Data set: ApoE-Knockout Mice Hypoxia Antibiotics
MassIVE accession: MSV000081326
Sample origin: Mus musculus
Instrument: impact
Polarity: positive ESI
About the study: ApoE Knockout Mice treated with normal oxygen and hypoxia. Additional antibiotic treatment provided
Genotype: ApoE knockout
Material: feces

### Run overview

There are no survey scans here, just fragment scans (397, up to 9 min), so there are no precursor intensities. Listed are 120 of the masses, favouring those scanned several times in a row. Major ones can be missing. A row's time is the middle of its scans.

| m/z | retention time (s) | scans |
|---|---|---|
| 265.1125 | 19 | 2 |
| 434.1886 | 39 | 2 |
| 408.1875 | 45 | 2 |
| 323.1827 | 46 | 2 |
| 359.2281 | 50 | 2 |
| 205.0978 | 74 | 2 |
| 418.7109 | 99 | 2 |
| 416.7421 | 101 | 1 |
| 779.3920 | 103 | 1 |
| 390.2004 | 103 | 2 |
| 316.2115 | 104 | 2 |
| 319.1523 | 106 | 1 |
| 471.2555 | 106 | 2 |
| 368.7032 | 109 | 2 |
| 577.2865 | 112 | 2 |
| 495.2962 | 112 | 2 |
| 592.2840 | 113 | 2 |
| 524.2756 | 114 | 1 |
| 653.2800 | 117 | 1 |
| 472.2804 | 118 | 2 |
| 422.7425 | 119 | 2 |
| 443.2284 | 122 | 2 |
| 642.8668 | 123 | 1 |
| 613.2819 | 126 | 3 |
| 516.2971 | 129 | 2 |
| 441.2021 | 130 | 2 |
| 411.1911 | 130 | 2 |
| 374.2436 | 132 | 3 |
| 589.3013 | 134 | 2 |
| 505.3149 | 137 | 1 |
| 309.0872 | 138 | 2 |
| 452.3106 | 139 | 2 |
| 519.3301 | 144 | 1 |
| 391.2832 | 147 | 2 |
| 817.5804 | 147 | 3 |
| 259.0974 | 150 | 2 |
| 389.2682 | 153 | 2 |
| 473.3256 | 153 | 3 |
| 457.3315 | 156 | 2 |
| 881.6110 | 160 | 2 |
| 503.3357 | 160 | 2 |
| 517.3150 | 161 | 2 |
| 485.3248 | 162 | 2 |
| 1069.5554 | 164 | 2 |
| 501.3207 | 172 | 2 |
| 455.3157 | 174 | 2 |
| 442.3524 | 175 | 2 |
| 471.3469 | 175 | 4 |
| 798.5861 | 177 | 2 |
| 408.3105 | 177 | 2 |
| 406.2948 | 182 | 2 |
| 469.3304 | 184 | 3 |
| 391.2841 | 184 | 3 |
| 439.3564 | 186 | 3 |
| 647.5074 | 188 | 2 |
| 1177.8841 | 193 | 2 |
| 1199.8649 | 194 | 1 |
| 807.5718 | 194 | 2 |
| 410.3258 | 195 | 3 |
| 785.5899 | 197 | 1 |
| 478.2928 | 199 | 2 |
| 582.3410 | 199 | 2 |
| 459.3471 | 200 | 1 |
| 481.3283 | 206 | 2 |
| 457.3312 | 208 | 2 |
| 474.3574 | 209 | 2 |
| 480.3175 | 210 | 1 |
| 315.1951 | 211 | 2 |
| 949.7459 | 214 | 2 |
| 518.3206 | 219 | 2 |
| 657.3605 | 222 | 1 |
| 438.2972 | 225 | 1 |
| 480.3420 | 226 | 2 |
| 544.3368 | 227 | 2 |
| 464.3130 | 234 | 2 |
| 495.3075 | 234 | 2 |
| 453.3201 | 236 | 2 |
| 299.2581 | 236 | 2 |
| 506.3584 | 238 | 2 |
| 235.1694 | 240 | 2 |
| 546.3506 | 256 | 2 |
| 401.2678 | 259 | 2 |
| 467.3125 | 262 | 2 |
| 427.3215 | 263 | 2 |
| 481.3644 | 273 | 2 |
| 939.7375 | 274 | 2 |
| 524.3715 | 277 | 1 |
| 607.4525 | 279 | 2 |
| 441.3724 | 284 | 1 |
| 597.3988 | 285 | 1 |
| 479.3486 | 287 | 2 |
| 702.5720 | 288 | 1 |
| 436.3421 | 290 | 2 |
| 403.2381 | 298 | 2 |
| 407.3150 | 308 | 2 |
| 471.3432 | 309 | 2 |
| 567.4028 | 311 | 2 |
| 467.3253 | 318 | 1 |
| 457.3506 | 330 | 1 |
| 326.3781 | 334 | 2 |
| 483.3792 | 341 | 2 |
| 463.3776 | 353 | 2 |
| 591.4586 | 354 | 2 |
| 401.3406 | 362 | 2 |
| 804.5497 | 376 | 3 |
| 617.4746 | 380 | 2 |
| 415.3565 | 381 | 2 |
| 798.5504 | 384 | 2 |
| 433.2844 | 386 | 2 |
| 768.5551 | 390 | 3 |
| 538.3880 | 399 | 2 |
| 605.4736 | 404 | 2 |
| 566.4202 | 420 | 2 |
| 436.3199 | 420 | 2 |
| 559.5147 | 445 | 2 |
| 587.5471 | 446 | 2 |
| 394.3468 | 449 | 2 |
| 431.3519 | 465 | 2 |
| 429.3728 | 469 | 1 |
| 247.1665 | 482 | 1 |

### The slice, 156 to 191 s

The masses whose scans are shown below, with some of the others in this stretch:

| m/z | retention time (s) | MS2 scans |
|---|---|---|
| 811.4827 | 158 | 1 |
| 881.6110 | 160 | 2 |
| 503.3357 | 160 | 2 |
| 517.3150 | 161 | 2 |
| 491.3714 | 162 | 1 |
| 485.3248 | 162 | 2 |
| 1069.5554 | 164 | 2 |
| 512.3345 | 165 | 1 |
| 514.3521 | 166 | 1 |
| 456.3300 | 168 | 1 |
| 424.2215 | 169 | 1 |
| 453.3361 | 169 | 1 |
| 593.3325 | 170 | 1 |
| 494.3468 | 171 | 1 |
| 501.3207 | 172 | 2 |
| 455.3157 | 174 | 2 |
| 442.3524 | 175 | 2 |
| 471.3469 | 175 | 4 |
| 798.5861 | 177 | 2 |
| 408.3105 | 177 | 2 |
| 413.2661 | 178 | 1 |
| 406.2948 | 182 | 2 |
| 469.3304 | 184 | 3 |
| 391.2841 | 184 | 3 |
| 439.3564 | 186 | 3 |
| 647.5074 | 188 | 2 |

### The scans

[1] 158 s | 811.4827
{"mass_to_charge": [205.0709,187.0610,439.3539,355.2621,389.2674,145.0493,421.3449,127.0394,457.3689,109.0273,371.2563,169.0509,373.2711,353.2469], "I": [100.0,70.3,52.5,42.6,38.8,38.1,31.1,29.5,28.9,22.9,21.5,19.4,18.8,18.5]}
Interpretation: C43H71O14+; most likely C43H70O14 as [M+H]+. No structure assigned. Confidence 0.90.
Peak formulas, by exact mass: 109.0273 = C6H5O2+ | 127.0394 = C6H7O3+ | 145.0493 = C6H9O4+ | 169.0509 = C8H9O4+ | 187.0610 = C8H11O5+ | 205.0709 = C8H13O6+ | 353.2469 = C24H33O2+ | 355.2621 = C24H35O2+ | 371.2563 = C24H35O3+ | 373.2711 = C24H37O3+ | 389.2674 = C24H37O4+ | 421.3449 = C30H45O+ | 439.3539 = C30H47O2+ | 457.3689 = C30H49O3+

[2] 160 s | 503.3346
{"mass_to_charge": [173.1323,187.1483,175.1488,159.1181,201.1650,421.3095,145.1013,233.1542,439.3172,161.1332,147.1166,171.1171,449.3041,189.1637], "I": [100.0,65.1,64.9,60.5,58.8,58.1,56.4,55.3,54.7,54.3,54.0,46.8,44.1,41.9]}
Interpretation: C30H46O6, [M+H]+: ilexgeninA or an isomer (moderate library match). CC1CCC2(C(=O)O)CCC3(C)C(=CCC4C5(C)CCC(O)C(C)(C(=O)O)C5CCC43C)C2C1(C)O. Class: Lipids and lipid-like molecules / Prenol lipids.
Peak formulas, by exact mass: 145.1013 = C11H13+ | 147.1166 = C11H15+ | 159.1181 = C12H15+ | 161.1332 = C12H17+ | 171.1171 = C13H15+ | 173.1323 = C13H17+ | 175.1488 = C13H19+ | 187.1483 = C14H19+ | 189.1637 = C14H21+ | 201.1650 = C15H21+ | 421.3095 = C29H41O2+ | 439.3172 = C29H43O3+ loss of CH2O2 + H2O

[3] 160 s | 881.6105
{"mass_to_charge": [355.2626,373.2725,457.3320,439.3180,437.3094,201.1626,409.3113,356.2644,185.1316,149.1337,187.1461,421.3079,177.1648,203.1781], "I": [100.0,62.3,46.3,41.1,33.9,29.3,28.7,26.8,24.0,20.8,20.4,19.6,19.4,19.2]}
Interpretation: Ion formula probably C46H86N2NaO12+. Another ion of the same compound would help confirm this. Confidence 0.67.
Peak formulas, by exact mass: 149.1337 = C11H17+ | 177.1648 = C13H21+

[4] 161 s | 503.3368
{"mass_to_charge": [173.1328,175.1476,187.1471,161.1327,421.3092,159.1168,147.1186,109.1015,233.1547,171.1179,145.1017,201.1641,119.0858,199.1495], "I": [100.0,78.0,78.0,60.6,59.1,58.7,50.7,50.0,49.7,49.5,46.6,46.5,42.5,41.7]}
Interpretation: Tentative: ilexgeninA (C30H46O6, [M+H]+), C12(C)CCC3(C(=O)O)CCC(C)C(C)(O)C3C1=CCC1C3(C)CCC(O)C(C)(C(=O)O)C3CCC12C, or a close isomer. (Lipids and lipid-like molecules > Prenol lipids).
Peak formulas, by exact mass: 109.1015 = C8H13+ | 119.0858 = C9H11+ | 145.1017 = C11H13+ | 147.1186 = C11H15+ | 159.1168 = C12H15+ | 161.1327 = C12H17+ | 171.1179 = C13H15+ | 173.1328 = C13H17+ | 175.1476 = C13H19+ | 187.1471 = C14H19+ | 199.1495 = C15H19+ | 201.1641 = C15H21+ | 421.3092 = C29H41O2+

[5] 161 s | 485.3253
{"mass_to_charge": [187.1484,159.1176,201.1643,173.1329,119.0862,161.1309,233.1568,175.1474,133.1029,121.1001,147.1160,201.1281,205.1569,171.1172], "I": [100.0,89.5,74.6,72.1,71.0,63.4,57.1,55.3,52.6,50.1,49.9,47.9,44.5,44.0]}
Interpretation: Elutes with scan 2, and together they fit one molecule, C30H46O6, as [M+H]+ there and [M+H-H2O]+ here. So this ion is probably C30H45O5+.
Peak formulas, by exact mass: 119.0862 = C9H11+ | 121.1001 = C9H13+ | 133.1029 = C10H13+ | 147.1160 = C11H15+ | 159.1176 = C12H15+ | 171.1172 = C13H15+ | 173.1329 = C13H17+ | 175.1474 = C13H19+ | 187.1484 = C14H19+ | 201.1281 = C14H17O+ | 201.1643 = C15H21+

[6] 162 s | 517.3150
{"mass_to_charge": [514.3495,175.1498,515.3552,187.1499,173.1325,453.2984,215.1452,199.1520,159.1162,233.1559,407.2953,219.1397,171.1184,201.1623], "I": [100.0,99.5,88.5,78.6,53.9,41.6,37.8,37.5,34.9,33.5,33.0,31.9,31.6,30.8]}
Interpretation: C30H45O7+; most likely C30H44O7 as [M+H]+. No structure assigned. A better scan would help confirm this. Confidence 0.90.
Peak formulas, by exact mass: 159.1162 = C12H15+ | 171.1184 = C13H15+ | 173.1325 = C13H17+ | 175.1498 = C13H19+ | 187.1499 = C14H19+ | 201.1623 = C15H21+ | 215.1452 = C15H19O+ | 219.1397 = C14H19O2+ | 233.1559 = C15H21O2+ | 407.2953 = C28H39O2+ loss of C2H6O5 | 453.2984 = C29H41O4+ loss of CH2O2 + H2O

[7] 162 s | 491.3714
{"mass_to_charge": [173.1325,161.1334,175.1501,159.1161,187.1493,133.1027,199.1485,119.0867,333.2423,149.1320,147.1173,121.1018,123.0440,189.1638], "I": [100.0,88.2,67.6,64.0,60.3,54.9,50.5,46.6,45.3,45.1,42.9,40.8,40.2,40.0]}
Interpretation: Ion formula probably C30H51O5+. Confidence 0.81.
Peak formulas, by exact mass: 119.0867 = C9H11+ | 121.1018 = C9H13+ | 123.0440 = C7H7O2+ | 133.1027 = C10H13+ | 147.1173 = C11H15+ | 149.1320 = C11H17+ | 159.1161 = C12H15+ | 161.1334 = C12H17+ | 173.1325 = C13H17+ | 175.1501 = C13H19+ | 187.1493 = C14H19+ | 189.1638 = C14H21+ | 199.1485 = C15H19+ | 333.2423 = C21H33O3+ loss of C9H18O2

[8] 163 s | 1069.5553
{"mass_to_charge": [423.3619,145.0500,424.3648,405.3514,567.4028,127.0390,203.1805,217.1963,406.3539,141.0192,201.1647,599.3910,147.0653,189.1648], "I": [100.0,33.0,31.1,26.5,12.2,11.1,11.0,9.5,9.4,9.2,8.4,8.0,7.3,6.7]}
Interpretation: [M+H]+ of C54H84O21; probably Soyasaponin bg, CC1=C(O)C(=O)CC(OC2CC(C)(C)CC3C4=CCC5C6(C)CCC(OC7OC(C(=O)O)C(O)C(O)C7OC7OC(CO)C(O)C(O)C7OC7OC(C)C(O)C(O)C7O)C(C)(CO)C6CCC5(C)C4(C)CCC23C)O1 or a near isomer. Confidence 0.71.
Peak formulas, by exact mass: 127.0390 = C6H7O3+ | 141.0192 = C6H5O4+ | 145.0500 = C6H9O4+ | 147.0653 = C6H11O4+ | 189.1648 = C14H21+ | 201.1647 = C15H21+ | 203.1805 = C15H23+ | 217.1963 = C16H25+ | 405.3514 = C30H45+ | 423.3619 = C30H47O+ | 599.3910 = C36H55O7+

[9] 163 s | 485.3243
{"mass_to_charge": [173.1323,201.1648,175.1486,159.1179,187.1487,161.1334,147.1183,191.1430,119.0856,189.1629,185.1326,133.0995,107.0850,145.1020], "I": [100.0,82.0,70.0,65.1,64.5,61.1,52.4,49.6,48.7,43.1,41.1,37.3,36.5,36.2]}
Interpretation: Appears at about the same time as scan 2, and together they fit one molecule, C30H46O6, as [M+H]+ there and [M+H-H2O]+ here. So this ion is probably C30H45O5+.
Peak formulas, by exact mass: 107.0850 = C8H11+ | 119.0856 = C9H11+ | 145.1020 = C11H13+ | 147.1183 = C11H15+ | 159.1179 = C12H15+ | 161.1334 = C12H17+ | 173.1323 = C13H17+ | 175.1486 = C13H19+ | 185.1326 = C14H17+ | 187.1487 = C14H19+ | 189.1629 = C14H21+ | 191.1430 = C13H19O+ | 201.1648 = C15H21+

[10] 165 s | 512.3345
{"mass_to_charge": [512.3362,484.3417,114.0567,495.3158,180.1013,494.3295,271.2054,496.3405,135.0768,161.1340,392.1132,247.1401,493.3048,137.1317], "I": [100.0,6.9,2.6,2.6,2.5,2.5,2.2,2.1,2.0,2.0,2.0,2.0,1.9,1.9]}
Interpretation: Ion formula probably C31H46NO5+. A better scan would help confirm this. Confidence 0.76.
Structure candidates for C31H45NO5 [M+H]+, most likely first: C=C1CC(O)C=CCC(C(C=CC2CC(C)=CCO2)OC)NC(=O)C=CCC2C=CCC(CC(C)C1)O2, p=12% | COC(=O)CC1(C)C2C(=O)C(C)C3C(=O)C=C(C)CC3C2(C)CC2N3CC4CC(C)CC3(CCC21C)O4, p=7% | C=C1CC(C)CC2CC=CC(CC=CC(=O)NC(C(O)C=CC3CC(C)=CCO3)CC3CC3C(O)C1)O2, p=6% | none of these, p=75%
Peak formulas, by exact mass: 114.0567 = C5H8NO2+ | 137.1317 = C10H17+ | 161.1340 = C12H17+ | 180.1013 = C10H14NO2+ | 271.2054 = C19H27O+ | 484.3417 = C30H46NO4+ loss of CO | 494.3295 = C31H44NO4+ loss of H2O | 495.3158 = C31H43O5+ loss of NH3 | 512.3362 = C31H46NO5+ precursor

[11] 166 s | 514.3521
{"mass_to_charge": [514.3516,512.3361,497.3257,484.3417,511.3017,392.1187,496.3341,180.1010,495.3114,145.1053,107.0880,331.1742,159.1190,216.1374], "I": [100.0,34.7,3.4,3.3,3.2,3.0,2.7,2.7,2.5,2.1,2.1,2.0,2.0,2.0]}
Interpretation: Ion formula probably C31H48NO5+. Another ion of the same compound would help confirm this.

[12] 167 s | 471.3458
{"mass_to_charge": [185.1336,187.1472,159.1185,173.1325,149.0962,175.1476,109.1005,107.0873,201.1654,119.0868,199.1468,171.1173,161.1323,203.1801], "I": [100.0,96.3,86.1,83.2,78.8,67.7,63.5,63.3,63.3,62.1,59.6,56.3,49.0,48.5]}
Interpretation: C30H47O4+; most likely C30H46O4 as [M+H]+. No structure assigned. Confidence 0.91. Likely class: Prenol lipids.
Peak formulas, by exact mass: 107.0873 = C8H11+ | 109.1005 = C8H13+ | 119.0868 = C9H11+ | 149.0962 = C10H13O+ | 159.1185 = C12H15+ | 161.1323 = C12H17+ | 171.1173 = C13H15+ | 173.1325 = C13H17+ | 175.1476 = C13H19+ | 185.1336 = C14H17+ | 187.1472 = C14H19+ | 199.1468 = C15H19+ | 201.1654 = C15H21+ | 203.1801 = C15H23+

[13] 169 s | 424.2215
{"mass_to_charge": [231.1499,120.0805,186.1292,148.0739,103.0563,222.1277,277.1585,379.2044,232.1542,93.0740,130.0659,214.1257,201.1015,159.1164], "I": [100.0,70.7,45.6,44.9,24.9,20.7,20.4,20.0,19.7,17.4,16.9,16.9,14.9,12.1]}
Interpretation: C24H30N3O4+; most likely C24H29N3O4 as [M+H]+. No structure assigned. Confidence 0.73. Likely class: Carboxylic acids and derivatives. A better scan would help confirm this.
Peak formulas, by exact mass: 103.0563 = C8H7+ | 120.0805 = C8H10N+ | 130.0659 = C9H8N+ | 159.1164 = C12H15+ | 186.1292 = C13H16N+ | 201.1015 = C12H13N2O+ | 214.1257 = C14H16NO+ | 222.1277 = C16H16N+ | 231.1499 = C14H19N2O+ loss of C10H11NO3 | 379.2044 = C23H27N2O3+ loss of CH3NO

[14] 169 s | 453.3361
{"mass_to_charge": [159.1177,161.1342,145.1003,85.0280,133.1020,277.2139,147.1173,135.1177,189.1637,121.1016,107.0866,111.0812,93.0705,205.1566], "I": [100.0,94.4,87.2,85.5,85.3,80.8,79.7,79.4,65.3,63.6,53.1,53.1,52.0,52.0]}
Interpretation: Ion formula C30H45O3+; adduct and structure open. Confidence 1.00. Likely class: Prenol lipids.
Structure candidates for C30H46O4 [M+H-H2O]+, most likely first: Gypsogenin, CC1(C)CCC2(C(=O)O)CCC3(C)C(=CCC4C5(C)CCC(O)C(C)(C=O)C5CCC43C)C2C1, p=20% | C=C(C)C1CCC2(C(=O)O)CCC3(C)C(CCC4C5(C)CCC(=O)C(C)(C)C5C(O)CC43C)C12, p=14% | Zizyberanalic acid, C=C(C)C1CCC2(C(=O)O)CCC3(C)C(CCC4C5(C)C(C=O)C(O)C(C)(C)C5CCC43C)C12, p=4% | none of these, p=62%
Peak formulas, by exact mass: 85.0280 = C4H5O2+ | 93.0705 = C7H9+ | 107.0866 = C8H11+ | 111.0812 = C7H11O+ | 121.1016 = C9H13+ | 133.1020 = C10H13+ | 135.1177 = C10H15+ | 145.1003 = C11H13+ | 147.1173 = C11H15+ | 159.1177 = C12H15+ | 161.1342 = C12H17+ | 189.1637 = C14H21+ | 277.2139 = C18H29O2+ loss of C12H16O

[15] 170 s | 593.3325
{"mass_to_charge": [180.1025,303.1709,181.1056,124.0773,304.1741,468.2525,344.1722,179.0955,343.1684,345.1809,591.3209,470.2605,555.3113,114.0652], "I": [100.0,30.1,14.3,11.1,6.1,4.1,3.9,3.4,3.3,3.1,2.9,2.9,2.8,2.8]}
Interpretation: [M+H]+ of C33H44N4O6; best candidate, uncertain: Urobilinogen, CCC1=C(C)C(Cc2[nH]c(Cc3[nH]c(CC4NC(=O)C(C)=C4CC)c(C)c3CCC(=O)O)c(CCC(=O)O)c2C)NC1=O. Confidence 0.62. Likely class: Tetrapyrroles and derivatives.
Structure candidates for C33H44N4O6 [M+H]+, most likely first: Urobilinogen, CCC1=C(C)C(Cc2[nH]c(Cc3[nH]c(CC4NC(=O)C(C)=C4CC)c(C)c3CCC(=O)O)c(CCC(=O)O)c2C)NC1=O, p=62% | CCC1=C(C)C(Cc2[nH]c(Cc3[nH]c(CC4NC(=O)C(CC)=C4C)c(C)c3CCC(=O)O)c(CCC(=O)O)c2C)NC1=O, p=6% | none of these, p=32%
Peak formulas, by exact mass: 124.0773 = C7H10NO+ | 180.1025 = C10H14NO2+ | 303.1709 = C17H23N2O3+

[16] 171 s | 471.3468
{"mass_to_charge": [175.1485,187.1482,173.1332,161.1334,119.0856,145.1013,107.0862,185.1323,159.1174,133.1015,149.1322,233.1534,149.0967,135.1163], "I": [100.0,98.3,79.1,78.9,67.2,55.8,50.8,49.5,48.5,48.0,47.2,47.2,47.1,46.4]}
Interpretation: C30H47O4+; most likely C30H46O4 as [M+H]+. No structure assigned. Confidence 0.94. Likely class: Prenol lipids.
Peak formulas, by exact mass: 107.0862 = C8H11+ | 119.0856 = C9H11+ | 133.1015 = C10H13+ | 135.1163 = C10H15+ | 145.1013 = C11H13+ | 149.0967 = C10H13O+ | 149.1322 = C11H17+ | 159.1174 = C12H15+ | 161.1334 = C12H17+ | 173.1332 = C13H17+ | 175.1485 = C13H19+ | 185.1323 = C14H17+ | 187.1482 = C14H19+ | 233.1534 = C15H21O2+

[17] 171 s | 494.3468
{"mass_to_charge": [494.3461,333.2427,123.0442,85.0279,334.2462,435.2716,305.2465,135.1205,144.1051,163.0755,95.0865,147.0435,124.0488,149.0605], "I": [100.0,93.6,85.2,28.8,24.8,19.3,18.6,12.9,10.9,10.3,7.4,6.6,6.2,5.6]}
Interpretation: Ion formula probably C28H48NO6+. A better scan would help confirm this. Confidence 0.76.
Peak formulas, by exact mass: 85.0279 = C4H5O2+ | 95.0865 = C7H11+ | 123.0442 = C7H7O2+ | 147.0435 = C9H7O2+ | 149.0605 = C9H9O2+ | 163.0755 = C10H11O2+ | 305.2465 = C20H33O2+ loss of C8H15NO4 | 333.2427 = C21H33O3+ loss of C7H15NO3 | 435.2716 = C25H39O6+ loss of C3H9N | 494.3461 = C28H48NO6+ precursor

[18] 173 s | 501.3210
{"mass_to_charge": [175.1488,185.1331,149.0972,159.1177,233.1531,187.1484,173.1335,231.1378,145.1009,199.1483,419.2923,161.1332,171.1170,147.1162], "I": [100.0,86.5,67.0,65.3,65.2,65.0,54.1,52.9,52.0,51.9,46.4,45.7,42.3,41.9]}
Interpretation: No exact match. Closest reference: Bridgesigenin A, CC1(CO)CC2C3=CCC4C5(C)CCC(O)C(C)(C)C5CCC4(C)C3(C)C3CC2(CC1O)C(=O)O3 ([M+H]+ 487.3418), shifted by +13.9793 (+O -H2). Formula C30H44O6, [M+H]+. The link is tentative.
Peak formulas, by exact mass: 145.1009 = C11H13+ | 147.1162 = C11H15+ | 149.0972 = C10H13O+ | 159.1177 = C12H15+ | 161.1332 = C12H17+ | 171.1170 = C13H15+ | 173.1335 = C13H17+ | 175.1488 = C13H19+ | 185.1331 = C14H17+ | 187.1484 = C14H19+ | 199.1483 = C15H19+ | 231.1378 = C15H19O2+ | 233.1531 = C15H21O2+

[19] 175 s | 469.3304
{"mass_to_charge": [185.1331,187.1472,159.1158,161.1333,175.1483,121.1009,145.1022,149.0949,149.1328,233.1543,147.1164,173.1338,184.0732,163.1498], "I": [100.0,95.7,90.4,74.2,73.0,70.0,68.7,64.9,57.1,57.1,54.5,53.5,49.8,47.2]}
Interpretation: Formula C30H44O4 ([M+H]+), rings plus double bonds: 9. No structure assigned.
Peak formulas, by exact mass: 121.1009 = C9H13+ | 145.1022 = C11H13+ | 147.1164 = C11H15+ | 149.0949 = C10H13O+ | 149.1328 = C11H17+ | 159.1158 = C12H15+ | 161.1333 = C12H17+ | 163.1498 = C12H19+ | 173.1338 = C13H17+ | 175.1483 = C13H19+ | 185.1331 = C14H17+ | 187.1472 = C14H19+ | 233.1543 = C15H21O2+

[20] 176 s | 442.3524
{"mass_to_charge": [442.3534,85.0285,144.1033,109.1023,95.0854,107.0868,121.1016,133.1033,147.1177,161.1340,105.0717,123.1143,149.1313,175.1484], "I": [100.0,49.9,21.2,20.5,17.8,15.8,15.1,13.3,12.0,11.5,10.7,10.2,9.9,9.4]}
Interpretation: Lipid: CAR 18:1;O (C25H47NO5, [M+H]+). Only the carbons, unsaturation and extra oxygens of the chain are known.
Peak formulas, by exact mass: 85.0285 = C4H5O2+ | 95.0854 = C7H11+ | 105.0717 = C8H9+ | 107.0868 = C8H11+ | 109.1023 = C8H13+ | 121.1016 = C9H13+ | 133.1033 = C10H13+ | 144.1033 = C7H14NO2+ | 147.1177 = C11H15+ | 149.1313 = C11H17+ | 161.1340 = C12H17+ | 175.1484 = C13H19+ | 442.3534 = C25H48NO5+ precursor

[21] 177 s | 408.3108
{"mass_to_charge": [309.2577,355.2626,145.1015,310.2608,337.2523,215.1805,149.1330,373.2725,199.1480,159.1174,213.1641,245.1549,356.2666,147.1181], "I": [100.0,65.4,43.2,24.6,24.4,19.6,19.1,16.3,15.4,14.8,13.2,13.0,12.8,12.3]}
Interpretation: Formula C24H38O4, ion [M+NH4]+. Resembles 12-Ketolithocholic acid (C(CC(C)C1CCC2C3CCC4CC(O)CCC4(C)C3CC(=O)C12C)C(=O)O) but not peak for peak; possibly an isomer. (Steroids and steroid derivatives).
Peak formulas, by exact mass: 145.1015 = C11H13+ | 147.1181 = C11H15+ | 149.1330 = C11H17+ | 159.1174 = C12H15+ | 199.1480 = C15H19+ | 213.1641 = C16H21+ | 215.1805 = C16H23+ loss of C8H19NO4 | 309.2577 = C23H33+ | 337.2523 = C24H33O+ | 355.2626 = C24H35O2+ loss of 2 H2O + NH3 | 373.2725 = C24H37O3+ loss of H2O + NH3

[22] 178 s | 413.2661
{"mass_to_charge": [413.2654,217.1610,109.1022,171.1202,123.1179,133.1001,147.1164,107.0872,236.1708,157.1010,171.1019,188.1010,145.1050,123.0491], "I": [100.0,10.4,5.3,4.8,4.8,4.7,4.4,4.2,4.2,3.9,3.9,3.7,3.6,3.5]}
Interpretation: Appears at about the same time as scan 21, and the two masses fit one molecule, C24H38O4, as [M+NH4]+ there and [M+Na]+ here. So this ion is probably C24H38NaO4+.
Structure candidates for C24H38O4 [M+Na]+, most likely first: Apocholic acid, CC(CCC(=O)O)C1CCC2=C3CCC4CC(O)CCC4(C)C3CC(O)C21C, p=22% | 3beta,6beta-Dihydroxychol-4-en-24-oic Acid, CC(CCC(=O)O)C1CCC2C3CC(O)C4=CC(O)CCC4(C)C3CCC12C, p=5% | 3beta,7alpha-Dihydroxychol-4-en-24-oic Acid, CC(CCC(=O)O)C1CCC2C3C(O)CC4=CC(O)CCC4(C)C3CCC12C, p=3% | none of these, p=70%
Peak formulas, by exact mass: 107.0872 = C8H11+ | 109.1022 = C8H13+ | 123.1179 = C9H15+ | 171.1019 = C9H15O3+ | 217.1610 = C15H21O+ loss of C9H17NaO3 | 413.2654 = C24H38NaO4+ precursor

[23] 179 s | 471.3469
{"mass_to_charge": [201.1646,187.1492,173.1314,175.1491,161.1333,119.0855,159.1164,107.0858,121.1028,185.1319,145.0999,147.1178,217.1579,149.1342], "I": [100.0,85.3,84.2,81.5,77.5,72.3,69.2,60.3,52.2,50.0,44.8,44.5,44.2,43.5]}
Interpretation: C30H47O4+; most likely C30H46O4 as [M+H]+. No structure assigned. Confidence 0.91. Likely class: Prenol lipids.
Peak formulas, by exact mass: 107.0858 = C8H11+ | 119.0855 = C9H11+ | 121.1028 = C9H13+ | 145.0999 = C11H13+ | 147.1178 = C11H15+ | 149.1342 = C11H17+ | 159.1164 = C12H15+ | 161.1333 = C12H17+ | 173.1314 = C13H17+ | 175.1491 = C13H19+ | 185.1319 = C14H17+ | 187.1492 = C14H19+ | 201.1646 = C15H21+ | 217.1579 = C15H21O+

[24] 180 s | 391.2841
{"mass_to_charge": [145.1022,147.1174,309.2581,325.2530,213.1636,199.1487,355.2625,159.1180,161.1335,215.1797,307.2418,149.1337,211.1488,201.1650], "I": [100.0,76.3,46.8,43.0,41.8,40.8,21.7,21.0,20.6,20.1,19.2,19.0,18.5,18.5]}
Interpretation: Level 3: C24H38O4 | [M+H]+ | 12-Ketolithocholic acid or isomer | C1CC2C(CC(=O)C3(C)C(C(C)CCC(=O)O)CCC23)C2(C)CCC(O)CC12. Class: Lipids and lipid-like molecules > Steroids and steroid derivatives.
Peak formulas, by exact mass: 145.1022 = C11H13+ | 147.1174 = C11H15+ | 149.1337 = C11H17+ | 159.1180 = C12H15+ | 161.1335 = C12H17+ | 199.1487 = C15H19+ loss of C9H20O4 | 201.1650 = C15H21+ loss of C9H18O4 | 211.1488 = C16H19+ | 213.1636 = C16H21+ loss of C8H18O4 | 215.1797 = C16H23+ loss of C8H16O4 | 309.2581 = C23H33+ | 355.2625 = C24H35O2+ loss of 2 H2O

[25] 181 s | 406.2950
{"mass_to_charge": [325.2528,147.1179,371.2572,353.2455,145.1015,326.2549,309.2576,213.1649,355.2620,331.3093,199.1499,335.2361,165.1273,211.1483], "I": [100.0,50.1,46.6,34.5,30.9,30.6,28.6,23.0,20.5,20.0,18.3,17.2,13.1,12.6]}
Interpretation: C24H40NO4+; most likely C24H36O4 as [M+NH4]+. No structure assigned. Confidence 0.94. Likely class: Steroids and steroid derivatives.
Structure candidates for C24H36O4 [M+NH4]+, most likely first: 3,12-Diketocholanic acid, CC(CCC(=O)O)C1CCC2C3CCC4CC(=O)CCC4(C)C3CC(=O)C12C, p=45% | 3,7-Diketocholanic acid, CC(CCC(=O)O)C1CCC2C3C(=O)CC4CC(=O)CCC4(C)C3CCC12C, p=7% | none of these, p=48%
Peak formulas, by exact mass: 145.1015 = C11H13+ | 147.1179 = C11H15+ | 165.1273 = C11H17O+ | 199.1499 = C15H19+ | 211.1483 = C16H19+ | 213.1649 = C16H21+ loss of C8H19NO4 | 309.2576 = C23H33+ | 325.2528 = C23H33O+ | 335.2361 = C24H31O+ | 353.2455 = C24H33O2+ loss of 2 H2O + NH3 | 371.2572 = C24H35O3+ loss of H2O + NH3

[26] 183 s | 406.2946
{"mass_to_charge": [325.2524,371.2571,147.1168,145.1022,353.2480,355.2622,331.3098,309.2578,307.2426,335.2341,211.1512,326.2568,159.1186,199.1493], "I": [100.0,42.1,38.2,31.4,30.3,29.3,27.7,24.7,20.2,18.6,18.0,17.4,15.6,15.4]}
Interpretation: C24H40NO4+; most likely C24H36O4 as [M+NH4]+. No structure assigned. Confidence 0.84. Likely class: Steroids and steroid derivatives.
Structure candidates, most likely first: 3,12-Diketocholanic acid, CC(CCC(=O)O)C1CCC2C3CCC4CC(=O)CCC4(C)C3CC(=O)C12C as [M+NH4]+, p=49% | CC(CCC(N)=O)C1CCC2C3C(O)CC4CC(O)CCC4(C)C3CC(=O)C12C as [M+H]+, p=4% | 7,12-Dioxo-5beta-cholan-24-oic acid, CC(CCC(=O)O)C1CCC2C3C(=O)CC4CCCCC4(C)C3CC(=O)C12C as [M+NH4]+, p=3% | none of these, p=44%
Peak formulas, by exact mass: 145.1022 = C11H13+ | 147.1168 = C11H15+ | 159.1186 = C12H15+ | 199.1493 = C15H19+ | 211.1512 = C16H19+ | 307.2426 = C23H31+ | 309.2578 = C23H33+ | 325.2524 = C23H33O+ | 335.2341 = C24H31O+ | 353.2480 = C24H33O2+ loss of 2 H2O + NH3 | 371.2571 = C24H35O3+ loss of H2O + NH3

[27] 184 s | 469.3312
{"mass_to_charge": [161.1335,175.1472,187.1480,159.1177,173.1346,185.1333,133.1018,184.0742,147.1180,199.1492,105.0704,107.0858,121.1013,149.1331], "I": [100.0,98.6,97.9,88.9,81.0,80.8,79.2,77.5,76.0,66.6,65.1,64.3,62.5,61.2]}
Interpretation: C30H45O4+ fits the precursor's mass; [M+H]+ of C30H44O4. Structure not assigned.
Peak formulas, by exact mass: 105.0704 = C8H9+ | 107.0858 = C8H11+ | 121.1013 = C9H13+ | 133.1018 = C10H13+ | 147.1180 = C11H15+ | 149.1331 = C11H17+ | 159.1177 = C12H15+ | 161.1335 = C12H17+ | 173.1346 = C13H17+ | 175.1472 = C13H19+ | 185.1333 = C14H17+ | 187.1480 = C14H19+ | 199.1492 = C15H19+

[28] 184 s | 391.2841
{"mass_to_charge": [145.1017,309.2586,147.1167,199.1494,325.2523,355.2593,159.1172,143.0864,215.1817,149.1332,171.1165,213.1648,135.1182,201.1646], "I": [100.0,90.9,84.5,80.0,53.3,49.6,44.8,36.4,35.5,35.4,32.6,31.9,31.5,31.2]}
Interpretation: C24H38O4, [M+H]+: 12-Ketolithocholic acid or an isomer (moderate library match). CC(CCC(=O)O)C1CCC2C3CCC4CC(O)CCC4(C)C3CC(=O)C12C. Compound class: Lipids and lipid-like molecules > Steroids and steroid derivatives.
Peak formulas, by exact mass: 135.1182 = C10H15+ | 145.1017 = C11H13+ | 147.1167 = C11H15+ | 149.1332 = C11H17+ | 159.1172 = C12H15+ | 171.1165 = C13H15+ | 199.1494 = C15H19+ loss of C9H20O4 | 201.1646 = C15H21+ loss of C9H18O4 | 213.1648 = C16H21+ loss of C8H18O4 | 215.1817 = C16H23+ loss of C8H16O4 | 309.2586 = C23H33+

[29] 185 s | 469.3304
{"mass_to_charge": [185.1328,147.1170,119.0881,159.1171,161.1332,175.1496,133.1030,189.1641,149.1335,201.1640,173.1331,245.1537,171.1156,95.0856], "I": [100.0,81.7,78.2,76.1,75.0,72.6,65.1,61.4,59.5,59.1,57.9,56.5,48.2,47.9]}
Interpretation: Ion formula C30H45O4+; adduct and structure open. Confidence 1.00. Likely class: Prenol lipids.
Peak formulas, by exact mass: 95.0856 = C7H11+ | 133.1030 = C10H13+ | 147.1170 = C11H15+ | 149.1335 = C11H17+ | 159.1171 = C12H15+ | 161.1332 = C12H17+ | 171.1156 = C13H15+ | 173.1331 = C13H17+ | 175.1496 = C13H19+ | 185.1328 = C14H17+ | 189.1641 = C14H21+ | 201.1640 = C15H21+ | 245.1537 = C16H21O2+

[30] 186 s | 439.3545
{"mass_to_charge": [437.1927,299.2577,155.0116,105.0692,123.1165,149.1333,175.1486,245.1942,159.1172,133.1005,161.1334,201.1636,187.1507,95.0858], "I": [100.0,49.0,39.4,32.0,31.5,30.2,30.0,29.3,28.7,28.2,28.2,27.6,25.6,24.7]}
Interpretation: Ion formula probably C30H47O2+. Confidence 0.80.
Peak formulas, by exact mass: 95.0858 = C7H11+ | 105.0692 = C8H9+ | 123.1165 = C9H15+ | 133.1005 = C10H13+ | 149.1333 = C11H17+ | 159.1172 = C12H15+ | 161.1334 = C12H17+ | 175.1486 = C13H19+ | 187.1507 = C14H19+ | 201.1636 = C15H21+

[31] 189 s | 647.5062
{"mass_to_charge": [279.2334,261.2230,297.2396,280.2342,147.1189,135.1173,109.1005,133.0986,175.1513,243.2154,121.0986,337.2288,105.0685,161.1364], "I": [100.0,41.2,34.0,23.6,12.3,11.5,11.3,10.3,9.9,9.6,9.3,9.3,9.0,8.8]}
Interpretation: Ion formula probably C36H71O9+. A better scan would help confirm this. Confidence 0.78.
Structure candidates for C36H70O9 [M+H]+, most likely first: O=C(O)CCCCCCCC(O)C(O)CCCCCCCCOC(=O)CCCCCCCC(O)C(O)CCCCCCCCO, p=10% | 1-(O-glucopyranosyl)-27-keto-(1,3R,29R)-triacontanetriol, CC(O)CC(=O)CCCCCCCCCCCCCCCCCCCCCCCC(O)CCOC1OC(CO)C(O)C(O)C1O, p=3% | none of these, p=87%
Peak formulas, by exact mass: 105.0685 = C8H9+ | 109.1005 = C8H13+ | 135.1173 = C10H15+ | 147.1189 = C11H15+ | 261.2230 = C18H29O+ | 279.2334 = C18H31O2+

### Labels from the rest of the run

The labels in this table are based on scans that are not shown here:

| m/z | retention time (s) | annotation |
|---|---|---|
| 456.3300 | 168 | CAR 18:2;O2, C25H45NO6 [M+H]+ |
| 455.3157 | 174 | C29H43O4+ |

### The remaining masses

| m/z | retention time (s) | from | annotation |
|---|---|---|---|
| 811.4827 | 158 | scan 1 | probably C43H70O14 [M+H]+ |
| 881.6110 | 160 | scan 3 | tentatively C46H86N2NaO12+ |
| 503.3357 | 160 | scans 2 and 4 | tentatively ilexgeninA or an isomer, C30H46O6 [M+H]+ |
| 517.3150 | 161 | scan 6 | probably C30H44O7 [M+H]+ |
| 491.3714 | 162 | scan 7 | tentatively C30H51O5+ |
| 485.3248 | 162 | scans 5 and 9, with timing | probably [M+H-H2O]+ of the molecule that gives 503.3357 (tentatively ilexgeninA or an isomer) |
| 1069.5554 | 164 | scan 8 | likely Soyasaponin bg or an isomer, C54H84O21 [M+H]+ |
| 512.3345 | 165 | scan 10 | tentatively C31H46NO5+ |
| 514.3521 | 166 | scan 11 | tentatively C31H48NO5+ |
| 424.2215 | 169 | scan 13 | probably C24H29N3O4 [M+H]+ |
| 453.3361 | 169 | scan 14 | C30H45O3+ |
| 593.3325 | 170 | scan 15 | tentatively Urobilinogen, C33H44N4O6 [M+H]+ |
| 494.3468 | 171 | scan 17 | tentatively C28H48NO6+ |
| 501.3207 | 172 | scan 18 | probably C30H44O6 [M+H]+ |
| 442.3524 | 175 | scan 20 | CAR 18:1;O, C25H47NO5 [M+H]+ |
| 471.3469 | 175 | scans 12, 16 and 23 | probably C30H46O4 [M+H]+ |
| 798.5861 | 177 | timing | probably [2M+NH4]+ of the molecule that gives 408.3105 (tentatively 12-Ketolithocholic acid or an isomer) |
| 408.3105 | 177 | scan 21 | tentatively 12-Ketolithocholic acid or an isomer, C24H38O4 [M+NH4]+ |
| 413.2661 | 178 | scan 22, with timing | probably [M+Na]+ of the molecule that gives 408.3105 (tentatively 12-Ketolithocholic acid or an isomer) |
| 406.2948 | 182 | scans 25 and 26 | probably C24H36O4 [M+NH4]+ |
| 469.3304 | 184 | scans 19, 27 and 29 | probably C30H44O4 [M+H]+ |
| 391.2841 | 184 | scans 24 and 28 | tentatively 12-Ketolithocholic acid or an isomer, C24H38O4 [M+H]+ |
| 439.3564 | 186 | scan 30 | tentatively C30H47O2+ |
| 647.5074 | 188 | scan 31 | tentatively C36H71O9+ |

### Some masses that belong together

- At 160 s, 2 masses probably come from one molecule, tentatively ilexgeninA or an isomer (C30H46O6): 503.3357 [M+H]+ and 485.3248 [M+H-H2O]+.
- At 177 s, 3 masses probably come from one molecule, tentatively 12-Ketolithocholic acid or an isomer (C24H38O4): 408.3105 [M+NH4]+, 413.2661 [M+Na]+ and 798.5861 [2M+NH4]+.